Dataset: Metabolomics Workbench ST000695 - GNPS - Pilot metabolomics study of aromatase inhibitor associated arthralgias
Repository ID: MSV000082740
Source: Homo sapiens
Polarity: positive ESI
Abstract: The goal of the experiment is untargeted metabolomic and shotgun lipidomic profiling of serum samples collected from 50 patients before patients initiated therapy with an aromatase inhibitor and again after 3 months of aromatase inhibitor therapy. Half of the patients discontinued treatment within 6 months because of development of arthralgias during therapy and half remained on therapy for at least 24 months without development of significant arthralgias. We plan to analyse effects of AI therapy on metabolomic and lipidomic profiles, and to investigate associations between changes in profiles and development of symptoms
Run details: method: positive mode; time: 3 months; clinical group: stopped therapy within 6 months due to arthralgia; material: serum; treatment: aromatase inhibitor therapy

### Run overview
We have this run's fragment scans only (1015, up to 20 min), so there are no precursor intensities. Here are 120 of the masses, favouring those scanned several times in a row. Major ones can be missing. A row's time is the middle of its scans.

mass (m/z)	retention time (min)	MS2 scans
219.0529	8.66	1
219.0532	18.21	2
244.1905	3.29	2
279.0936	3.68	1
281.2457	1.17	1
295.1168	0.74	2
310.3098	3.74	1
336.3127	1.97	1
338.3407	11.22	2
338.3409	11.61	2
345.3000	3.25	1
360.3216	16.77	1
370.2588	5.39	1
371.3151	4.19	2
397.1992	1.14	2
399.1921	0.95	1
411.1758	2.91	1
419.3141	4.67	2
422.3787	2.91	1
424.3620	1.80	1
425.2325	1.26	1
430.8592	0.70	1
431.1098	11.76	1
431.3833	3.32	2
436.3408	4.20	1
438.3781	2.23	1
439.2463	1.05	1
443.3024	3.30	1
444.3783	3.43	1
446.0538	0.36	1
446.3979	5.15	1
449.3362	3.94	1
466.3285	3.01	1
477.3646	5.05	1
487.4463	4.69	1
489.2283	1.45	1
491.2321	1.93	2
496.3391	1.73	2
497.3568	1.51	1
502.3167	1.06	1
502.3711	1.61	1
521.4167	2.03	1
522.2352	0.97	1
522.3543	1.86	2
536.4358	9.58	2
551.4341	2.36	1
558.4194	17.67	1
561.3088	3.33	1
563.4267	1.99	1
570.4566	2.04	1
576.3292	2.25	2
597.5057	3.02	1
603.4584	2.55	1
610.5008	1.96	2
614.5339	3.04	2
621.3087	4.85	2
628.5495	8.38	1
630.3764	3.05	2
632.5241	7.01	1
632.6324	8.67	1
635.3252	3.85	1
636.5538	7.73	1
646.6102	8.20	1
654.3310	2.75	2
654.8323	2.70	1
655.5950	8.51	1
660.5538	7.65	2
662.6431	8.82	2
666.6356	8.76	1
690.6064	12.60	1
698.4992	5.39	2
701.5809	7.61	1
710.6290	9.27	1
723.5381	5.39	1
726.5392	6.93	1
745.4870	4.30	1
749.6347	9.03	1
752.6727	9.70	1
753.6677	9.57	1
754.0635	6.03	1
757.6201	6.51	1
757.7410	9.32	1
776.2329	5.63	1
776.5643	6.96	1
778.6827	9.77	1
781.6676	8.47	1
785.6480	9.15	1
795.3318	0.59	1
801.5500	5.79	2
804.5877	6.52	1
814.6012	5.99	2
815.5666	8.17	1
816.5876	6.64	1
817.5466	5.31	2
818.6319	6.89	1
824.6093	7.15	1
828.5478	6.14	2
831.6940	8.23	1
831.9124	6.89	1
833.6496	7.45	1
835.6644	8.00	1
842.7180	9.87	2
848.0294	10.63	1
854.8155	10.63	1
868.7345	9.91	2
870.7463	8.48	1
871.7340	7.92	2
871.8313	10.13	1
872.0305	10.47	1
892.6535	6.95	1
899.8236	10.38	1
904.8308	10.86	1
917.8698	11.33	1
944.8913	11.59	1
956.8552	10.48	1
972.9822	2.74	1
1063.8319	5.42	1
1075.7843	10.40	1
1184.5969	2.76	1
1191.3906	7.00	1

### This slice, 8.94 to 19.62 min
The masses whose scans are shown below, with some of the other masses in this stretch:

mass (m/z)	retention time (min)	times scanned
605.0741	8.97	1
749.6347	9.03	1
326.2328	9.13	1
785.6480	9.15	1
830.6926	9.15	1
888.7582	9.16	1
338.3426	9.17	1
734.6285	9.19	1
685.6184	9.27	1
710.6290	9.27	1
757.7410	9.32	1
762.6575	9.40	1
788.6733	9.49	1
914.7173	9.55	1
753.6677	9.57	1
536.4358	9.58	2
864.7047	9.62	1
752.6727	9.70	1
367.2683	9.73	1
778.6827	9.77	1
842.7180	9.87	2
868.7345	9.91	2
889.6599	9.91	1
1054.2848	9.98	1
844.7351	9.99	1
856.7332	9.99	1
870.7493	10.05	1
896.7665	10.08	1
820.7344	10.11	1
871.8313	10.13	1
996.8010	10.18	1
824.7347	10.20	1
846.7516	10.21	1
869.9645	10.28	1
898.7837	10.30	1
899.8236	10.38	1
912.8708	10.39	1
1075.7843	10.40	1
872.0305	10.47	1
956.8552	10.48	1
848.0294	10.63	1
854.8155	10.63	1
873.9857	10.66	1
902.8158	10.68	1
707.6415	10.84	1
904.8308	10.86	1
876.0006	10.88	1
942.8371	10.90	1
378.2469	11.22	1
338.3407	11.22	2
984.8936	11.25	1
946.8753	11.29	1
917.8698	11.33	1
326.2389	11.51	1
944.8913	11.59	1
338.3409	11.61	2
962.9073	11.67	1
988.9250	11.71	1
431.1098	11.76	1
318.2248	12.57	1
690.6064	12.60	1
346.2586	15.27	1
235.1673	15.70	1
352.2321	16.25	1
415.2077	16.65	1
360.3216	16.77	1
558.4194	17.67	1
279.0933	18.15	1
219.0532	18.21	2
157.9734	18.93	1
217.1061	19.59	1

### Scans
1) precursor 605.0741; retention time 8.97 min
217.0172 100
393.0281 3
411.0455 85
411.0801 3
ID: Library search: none. Candidate ion formulas, none certain: C18H27N2O17P2+ 0.24.

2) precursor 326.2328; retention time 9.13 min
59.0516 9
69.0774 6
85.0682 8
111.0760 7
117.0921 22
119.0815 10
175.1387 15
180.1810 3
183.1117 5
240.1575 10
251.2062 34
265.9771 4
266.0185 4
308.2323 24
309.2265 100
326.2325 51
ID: Ion formula probably C18H32NO4+. This spectrum alone may not be enough to confirm it.

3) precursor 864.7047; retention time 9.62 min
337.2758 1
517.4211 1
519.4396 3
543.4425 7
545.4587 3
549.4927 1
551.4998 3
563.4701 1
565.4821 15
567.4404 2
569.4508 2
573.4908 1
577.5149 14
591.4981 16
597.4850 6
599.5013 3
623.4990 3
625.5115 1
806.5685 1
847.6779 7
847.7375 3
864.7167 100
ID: Ion formula probably C55H94NO6+.
Peak formulas, by exact mass:
- 864.7167 = precursor
- 847.6779 = C55H91O6+ (NH3 lost)
- 599.5013 = C39H67O4+
- 597.4850 = C39H65O4+
- 591.4981 = C37H67O5+
- 573.4908 = C37H65O4+
- 567.4404 = C37H59O4+
- 565.4821 = C35H65O5+
- 563.4701 = C35H63O5+
- 545.4587 = C35H61O4+
- 543.4425 = C35H59O4+
- 519.4396 = C33H59O4+
- 337.2758 = C21H37O3+

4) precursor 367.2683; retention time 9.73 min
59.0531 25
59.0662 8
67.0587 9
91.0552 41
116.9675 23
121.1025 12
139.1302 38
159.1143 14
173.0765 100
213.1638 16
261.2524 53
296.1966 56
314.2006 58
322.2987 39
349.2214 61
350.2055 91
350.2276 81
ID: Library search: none. No confident formula. Fragments with one fitting formula: 121.1025 C9H13+, 91.0552 C7H7+. Possible markers: 91.0552 (benzyl or tropylium).

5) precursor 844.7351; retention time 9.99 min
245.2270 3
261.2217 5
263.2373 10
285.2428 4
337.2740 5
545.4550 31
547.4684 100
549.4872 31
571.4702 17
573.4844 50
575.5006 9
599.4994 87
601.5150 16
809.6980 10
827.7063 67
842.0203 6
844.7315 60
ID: The ion is best explained as C53H98NO6+.
Peak formulas, by exact mass:
- 844.7315 = precursor
- 809.6980 = C53H93O5+ (H2O + NH3 lost)
- 575.5006 = C37H67O4+
- 573.4844 = C37H65O4+
- 571.4702 = C37H63O4+
- 549.4872 = C35H65O4+
- 545.4550 = C35H61O4+
- 337.2740 = C21H37O3+
- 285.2428 = C17H33O3+
- 263.2373 = C18H31O+
- 261.2217 = C18H29O+

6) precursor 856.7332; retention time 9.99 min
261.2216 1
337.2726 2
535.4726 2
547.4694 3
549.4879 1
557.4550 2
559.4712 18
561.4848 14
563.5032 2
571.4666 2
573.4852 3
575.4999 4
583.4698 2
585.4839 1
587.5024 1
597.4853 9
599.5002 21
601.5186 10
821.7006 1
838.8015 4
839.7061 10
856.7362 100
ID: Composition C54H98NO6+; not identified further. Estimated probability 1.00. Likely class: Glycerolipids.
Peak formulas, by exact mass:
- 856.7362 = precursor
- 821.7006 = C54H93O5+ (H2O + NH3 lost)
- 601.5186 = C39H69O4+
- 599.5002 = C39H67O4+
- 597.4853 = C39H65O4+
- 587.5024 = C38H67O4+
- 583.4698 = C38H63O4+
- 573.4852 = C37H65O4+
- 563.5032 = C36H67O4+
- 561.4848 = C36H65O4+
- 559.4712 = C36H63O4+
- 557.4550 = C36H61O4+
- 549.4879 = C35H65O4+
- 547.4694 = C35H63O4+
- 535.4726 = C34H63O4+
- 337.2726 = C21H37O3+
- 261.2216 = C18H29O+

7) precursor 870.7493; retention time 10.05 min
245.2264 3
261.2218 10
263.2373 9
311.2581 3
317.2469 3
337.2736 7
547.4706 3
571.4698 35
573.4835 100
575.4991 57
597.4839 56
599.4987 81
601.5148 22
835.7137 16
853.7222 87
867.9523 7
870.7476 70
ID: Level 4: C55H100NO6+.
Peak formulas, by exact mass:
- 870.7476 = precursor
- 835.7137 = C55H95O5+ (H2O + NH3 lost)
- 571.4698 = C37H63O4+
- 337.2736 = C21H37O3+
- 263.2373 = C18H31O+
- 261.2218 = C18H29O+

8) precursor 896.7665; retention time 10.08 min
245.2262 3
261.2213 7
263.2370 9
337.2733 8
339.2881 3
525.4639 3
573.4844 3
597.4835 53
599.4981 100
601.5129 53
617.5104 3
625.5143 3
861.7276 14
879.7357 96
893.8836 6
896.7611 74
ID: Level 4: C57H102NO6+.
Peak formulas, by exact mass:
- 896.7611 = precursor
- 337.2733 = C21H37O3+
- 263.2370 = C18H31O+
- 261.2213 = C18H29O+

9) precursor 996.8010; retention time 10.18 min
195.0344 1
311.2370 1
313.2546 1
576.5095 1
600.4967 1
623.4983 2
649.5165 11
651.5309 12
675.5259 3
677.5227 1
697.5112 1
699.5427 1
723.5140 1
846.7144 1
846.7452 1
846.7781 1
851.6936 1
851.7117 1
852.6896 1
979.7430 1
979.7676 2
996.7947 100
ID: Composition C65H106NO6+; not identified further. Estimated probability 0.99. Likely class: Glycerolipids.
Peak formulas, by exact mass:
- 996.7947 = precursor
- 852.6896 = C57H90NO4+ (C8H16O2 lost)
- 851.6936 = C58H91O4+ (C7H15NO2 lost)
- 846.7452 = C60H96NO+ (C5H10O5 lost)
- 846.7144 = C59H92NO2+ (C6H14O4 lost)
- 699.5427 = C43H73NO6+•
- 697.5112 = C46H67NO4+•
- 675.5259 = C44H69NO4+•
- 651.5309 = C43H71O4+
- 649.5165 = C43H69O4+
- 600.4967 = C38H66NO4+
- 313.2546 = C22H33O+
- 311.2370 = C22H31O+

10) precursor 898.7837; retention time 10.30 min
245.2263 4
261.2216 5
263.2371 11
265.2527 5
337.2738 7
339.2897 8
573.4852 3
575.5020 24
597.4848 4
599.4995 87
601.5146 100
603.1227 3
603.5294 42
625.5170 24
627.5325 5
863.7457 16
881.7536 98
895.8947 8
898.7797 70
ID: Composition C57H104NO6+; not identified further.

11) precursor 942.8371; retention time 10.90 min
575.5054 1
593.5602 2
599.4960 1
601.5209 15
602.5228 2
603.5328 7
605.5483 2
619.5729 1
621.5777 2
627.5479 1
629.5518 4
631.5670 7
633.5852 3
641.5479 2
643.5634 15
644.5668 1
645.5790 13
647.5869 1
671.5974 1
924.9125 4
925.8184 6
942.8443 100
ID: C60H112NO6+; most likely C60H108O6 as [M+NH4]+. No structure assigned. Estimated probability 0.96. Likely class: Glycerolipids.
Peak formulas, by exact mass:
- 942.8443 = precursor
- 925.8184 = C60H109O6+ (NH3 lost)
- 671.5974 = C44H79O4+
- 645.5790 = C42H77O4+
- 643.5634 = C42H75O4+
- 641.5479 = C42H73O4+
- 633.5852 = C41H77O4+
- 631.5670 = C41H75O4+
- 629.5518 = C41H73O4+
- 605.5483 = C39H73O4+
- 603.5328 = C39H71O4+
- 601.5209 = C39H69O4+
- 575.5054 = C37H67O4+

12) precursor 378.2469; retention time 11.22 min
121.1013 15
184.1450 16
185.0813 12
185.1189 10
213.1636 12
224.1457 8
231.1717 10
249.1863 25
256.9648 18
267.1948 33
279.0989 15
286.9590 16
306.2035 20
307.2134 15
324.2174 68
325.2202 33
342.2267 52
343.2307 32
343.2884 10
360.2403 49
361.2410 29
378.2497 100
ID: C18H36NO7+; most likely C18H35NO7 as [M+H]+. No structure assigned. Estimated probability 0.85.
Peak formulas, by exact mass:
- 378.2497 = precursor
- 360.2403 = C18H34NO6+ (H2O lost)
- 342.2267 = C18H32NO5+ (2 H2O lost)
- 324.2174 = C18H30NO4+ (3 H2O lost)
- 307.2134 = C15H31O6+ (C3H5NO lost)
- 267.1948 = C16H27O3+
- 249.1863 = C16H25O2+
- 213.1636 = C16H21+
- 185.1189 = C13H15N+•
- 185.0813 = C9H13O4+
- 121.1013 = C9H13+

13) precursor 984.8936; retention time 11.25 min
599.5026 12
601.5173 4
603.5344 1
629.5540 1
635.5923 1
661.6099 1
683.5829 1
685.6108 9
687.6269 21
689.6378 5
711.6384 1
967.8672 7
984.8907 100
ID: Composition C63H118NO6+; not identified further. Estimated probability 1.00. Likely class: Glycerolipids.
Peak formulas, by exact mass:
- 984.8907 = precursor
- 967.8672 = C63H115O6+ (NH3 lost)
- 689.6378 = C44H83NO4+•
- 687.6269 = C45H83O4+
- 685.6108 = C45H81O4+
- 661.6099 = C43H81O4+
- 603.5344 = C39H71O4+
- 601.5173 = C39H69O4+
- 599.5026 = C39H67O4+

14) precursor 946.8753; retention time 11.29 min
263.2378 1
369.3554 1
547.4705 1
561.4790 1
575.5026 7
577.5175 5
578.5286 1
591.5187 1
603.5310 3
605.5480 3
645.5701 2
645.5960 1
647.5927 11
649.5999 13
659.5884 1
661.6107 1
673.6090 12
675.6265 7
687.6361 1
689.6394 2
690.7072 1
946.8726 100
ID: Level 4: C60H116NO6+.
Peak formulas, by exact mass:
- 946.8726 = precursor
- 675.6265 = C44H83O4+
- 673.6090 = C44H81O4+
- 661.6107 = C43H81O4+
- 645.5701 = C41H75NO4+•
- 605.5480 = C39H73O4+
- 577.5175 = C37H69O4+
- 575.5026 = C37H67O4+
- 547.4705 = C35H63O4+
- 263.2378 = C18H31O+

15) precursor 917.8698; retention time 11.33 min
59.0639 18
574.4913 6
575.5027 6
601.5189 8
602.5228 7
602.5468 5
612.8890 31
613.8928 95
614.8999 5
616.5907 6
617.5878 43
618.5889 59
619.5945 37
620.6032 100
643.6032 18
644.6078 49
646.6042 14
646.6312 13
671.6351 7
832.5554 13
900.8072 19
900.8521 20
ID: Ion formula probably C59H114NO5+. The selected precursor is its M+1 isotope peak.

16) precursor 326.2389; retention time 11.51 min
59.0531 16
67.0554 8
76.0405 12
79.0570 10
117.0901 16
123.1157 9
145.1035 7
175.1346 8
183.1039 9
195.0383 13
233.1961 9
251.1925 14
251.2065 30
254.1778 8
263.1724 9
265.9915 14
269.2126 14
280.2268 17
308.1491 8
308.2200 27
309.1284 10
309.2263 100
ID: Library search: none. No confident formula. Fragments with one fitting formula: 76.0405 C2H6NO2+, 67.0554 C5H7+.

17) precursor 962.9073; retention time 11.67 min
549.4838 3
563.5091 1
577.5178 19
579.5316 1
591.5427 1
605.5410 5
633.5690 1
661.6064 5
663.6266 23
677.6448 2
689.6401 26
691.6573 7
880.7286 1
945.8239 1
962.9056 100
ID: Composition C61H120NO6+; not identified further. Estimated probability 1.00. Likely class: Glycerolipids.
Peak formulas, by exact mass:
- 962.9056 = precursor
- 691.6573 = C45H87O4+
- 677.6448 = C44H85O4+
- 663.6266 = C43H83O4+
- 605.5410 = C38H71NO4+•
- 577.5178 = C37H69O4+

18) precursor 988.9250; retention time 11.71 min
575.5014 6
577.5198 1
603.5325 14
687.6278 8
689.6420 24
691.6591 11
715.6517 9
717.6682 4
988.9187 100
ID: Precursor ion composition C63H122NO6+; no structure assigned.
Peak formulas, by exact mass:
- 988.9187 = precursor
- 717.6682 = C46H87NO4+•
- 715.6517 = C46H85NO4+•
- 691.6591 = C45H87O4+
- 689.6420 = C45H85O4+
- 687.6278 = C45H83O4+
- 603.5325 = C39H71O4+
- 575.5014 = C37H67O4+

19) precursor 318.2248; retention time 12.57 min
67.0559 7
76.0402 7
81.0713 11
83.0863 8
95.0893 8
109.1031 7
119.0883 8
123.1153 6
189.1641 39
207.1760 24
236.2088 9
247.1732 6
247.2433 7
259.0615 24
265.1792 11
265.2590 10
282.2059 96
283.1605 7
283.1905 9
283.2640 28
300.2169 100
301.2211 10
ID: Ion formula probably C16H32NO5+. Estimated probability 0.58.
Peak formulas, by exact mass:
- 300.2169 = C16H30NO4+ (H2O lost)
- 283.1905 = C16H27O4+ (H2O + NH3 lost)
- 282.2059 = C16H28NO3+ (2 H2O lost)
- 265.1792 = C16H25O3+ (2 H2O + NH3 lost)
- 207.1760 = C14H23O+
- 189.1641 = C14H21+
- 83.0863 = C6H11+
- 76.0402 = C2H6NO2+

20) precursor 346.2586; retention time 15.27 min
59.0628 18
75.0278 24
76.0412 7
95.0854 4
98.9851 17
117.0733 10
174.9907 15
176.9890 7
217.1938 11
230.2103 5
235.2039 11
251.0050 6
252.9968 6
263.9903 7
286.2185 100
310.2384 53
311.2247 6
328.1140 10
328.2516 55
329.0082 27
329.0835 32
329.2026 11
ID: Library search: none. No confident formula. Losses from the precursor: H2O to 328.2516, 2 H2O to 310.2384.

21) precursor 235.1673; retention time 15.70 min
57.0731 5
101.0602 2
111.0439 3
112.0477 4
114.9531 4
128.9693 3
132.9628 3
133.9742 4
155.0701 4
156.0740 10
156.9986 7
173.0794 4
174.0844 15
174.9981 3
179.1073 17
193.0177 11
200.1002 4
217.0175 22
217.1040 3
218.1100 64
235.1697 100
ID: Ion formula probably C15H23O2+. This spectrum alone may not be enough to confirm it.

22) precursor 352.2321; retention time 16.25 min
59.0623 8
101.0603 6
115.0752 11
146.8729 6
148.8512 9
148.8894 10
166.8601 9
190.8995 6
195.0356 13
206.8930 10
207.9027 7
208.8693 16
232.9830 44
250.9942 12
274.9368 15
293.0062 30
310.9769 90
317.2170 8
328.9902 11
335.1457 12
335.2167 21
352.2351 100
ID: Ion formula probably C16H34NO7+. This spectrum alone may not be enough to confirm it. Much of the strong signal is not assigned to this ion.

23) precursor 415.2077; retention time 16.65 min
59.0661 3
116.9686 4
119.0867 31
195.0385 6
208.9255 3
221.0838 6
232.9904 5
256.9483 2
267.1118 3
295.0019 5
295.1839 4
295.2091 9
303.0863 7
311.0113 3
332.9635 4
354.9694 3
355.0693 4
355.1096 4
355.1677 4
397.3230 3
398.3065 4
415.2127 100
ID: Ion formula probably C22H32NaO6+.

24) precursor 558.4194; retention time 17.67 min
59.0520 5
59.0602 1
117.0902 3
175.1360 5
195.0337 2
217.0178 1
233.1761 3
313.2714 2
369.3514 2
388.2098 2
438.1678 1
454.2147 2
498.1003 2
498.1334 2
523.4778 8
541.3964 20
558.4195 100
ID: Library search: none. No confident formula. Losses from the precursor: NH3 to 541.3964. Fragments with one fitting formula: 59.0602 C2H7N2+.

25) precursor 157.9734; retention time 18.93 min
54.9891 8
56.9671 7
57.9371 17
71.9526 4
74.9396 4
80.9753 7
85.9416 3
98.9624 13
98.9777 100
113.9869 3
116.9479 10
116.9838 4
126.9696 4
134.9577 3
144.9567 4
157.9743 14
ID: Likely inorganic or metal-containing ion. Estimated probability 0.80.

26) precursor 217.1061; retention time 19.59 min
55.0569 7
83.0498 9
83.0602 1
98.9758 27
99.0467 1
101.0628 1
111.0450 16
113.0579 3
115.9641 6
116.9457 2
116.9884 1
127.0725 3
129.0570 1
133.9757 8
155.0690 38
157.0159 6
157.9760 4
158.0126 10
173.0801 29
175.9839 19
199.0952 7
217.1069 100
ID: Ion formula probably C10H17O5+. This spectrum alone may not be enough to confirm it.

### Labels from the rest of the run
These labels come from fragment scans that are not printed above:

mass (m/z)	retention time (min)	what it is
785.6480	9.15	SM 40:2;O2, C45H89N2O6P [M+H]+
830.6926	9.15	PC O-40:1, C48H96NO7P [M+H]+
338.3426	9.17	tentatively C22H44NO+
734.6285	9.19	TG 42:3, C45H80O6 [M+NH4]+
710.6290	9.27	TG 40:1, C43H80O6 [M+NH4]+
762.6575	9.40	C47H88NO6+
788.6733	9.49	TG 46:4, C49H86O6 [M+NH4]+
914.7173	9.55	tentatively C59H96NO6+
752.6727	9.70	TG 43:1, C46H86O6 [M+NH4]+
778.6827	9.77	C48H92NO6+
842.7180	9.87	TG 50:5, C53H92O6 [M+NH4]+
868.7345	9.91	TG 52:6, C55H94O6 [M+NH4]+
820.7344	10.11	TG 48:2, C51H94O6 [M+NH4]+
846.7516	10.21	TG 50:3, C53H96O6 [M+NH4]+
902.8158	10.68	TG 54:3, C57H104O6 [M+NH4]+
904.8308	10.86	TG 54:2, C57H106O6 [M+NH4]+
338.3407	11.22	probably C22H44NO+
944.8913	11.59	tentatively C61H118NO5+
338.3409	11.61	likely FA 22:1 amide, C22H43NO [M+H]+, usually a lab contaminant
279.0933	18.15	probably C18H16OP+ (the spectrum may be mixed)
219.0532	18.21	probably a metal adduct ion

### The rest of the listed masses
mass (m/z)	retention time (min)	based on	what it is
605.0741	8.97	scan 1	unknown
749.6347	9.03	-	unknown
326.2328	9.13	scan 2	tentatively C18H32NO4+
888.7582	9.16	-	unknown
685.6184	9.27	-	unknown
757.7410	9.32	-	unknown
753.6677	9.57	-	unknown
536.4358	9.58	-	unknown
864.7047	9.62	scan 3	tentatively C55H94NO6+
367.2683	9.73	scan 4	unknown
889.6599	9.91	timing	probably [M+K]+ of the molecule that gives 868.7345 (TG 52:6)
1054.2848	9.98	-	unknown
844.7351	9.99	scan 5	C53H98NO6+
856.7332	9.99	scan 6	C54H98NO6+
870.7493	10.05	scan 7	C55H100NO6+
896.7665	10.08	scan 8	C57H102NO6+
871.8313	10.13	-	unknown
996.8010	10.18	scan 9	C65H106NO6+
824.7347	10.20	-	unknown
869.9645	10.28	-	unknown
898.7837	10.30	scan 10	probably C57H104NO6+
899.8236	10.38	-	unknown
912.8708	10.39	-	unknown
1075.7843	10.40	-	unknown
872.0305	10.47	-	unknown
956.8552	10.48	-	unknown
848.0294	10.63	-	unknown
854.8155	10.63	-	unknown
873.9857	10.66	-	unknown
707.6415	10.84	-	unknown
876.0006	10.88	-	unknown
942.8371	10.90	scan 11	probably C60H108O6 [M+NH4]+
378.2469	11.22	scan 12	probably C18H35NO7 [M+H]+
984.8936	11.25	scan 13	C63H118NO6+
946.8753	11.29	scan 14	C60H116NO6+
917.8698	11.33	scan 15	perhaps an isotope peak of C59H114NO5+
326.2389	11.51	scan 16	unknown
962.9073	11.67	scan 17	C61H120NO6+
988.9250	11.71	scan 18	C63H122NO6+
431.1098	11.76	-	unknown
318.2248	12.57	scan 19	tentatively C16H32NO5+
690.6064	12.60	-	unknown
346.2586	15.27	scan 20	unknown
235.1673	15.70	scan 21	tentatively C15H23O2+
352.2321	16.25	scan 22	tentatively C16H34NO7+ (the spectrum may be mixed)
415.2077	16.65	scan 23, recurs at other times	tentatively C22H32NaO6+ (perhaps background, or a peak's tail)
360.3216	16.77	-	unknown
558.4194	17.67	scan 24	unknown
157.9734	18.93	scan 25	probably an inorganic or metal-containing ion
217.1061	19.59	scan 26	tentatively C10H17O5+

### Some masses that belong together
- At 9.91 min, 2 masses probably come from one molecule, TG 52:6 (C55H94O6): 868.7345 [M+NH4]+ and 889.6599 [M+K]+.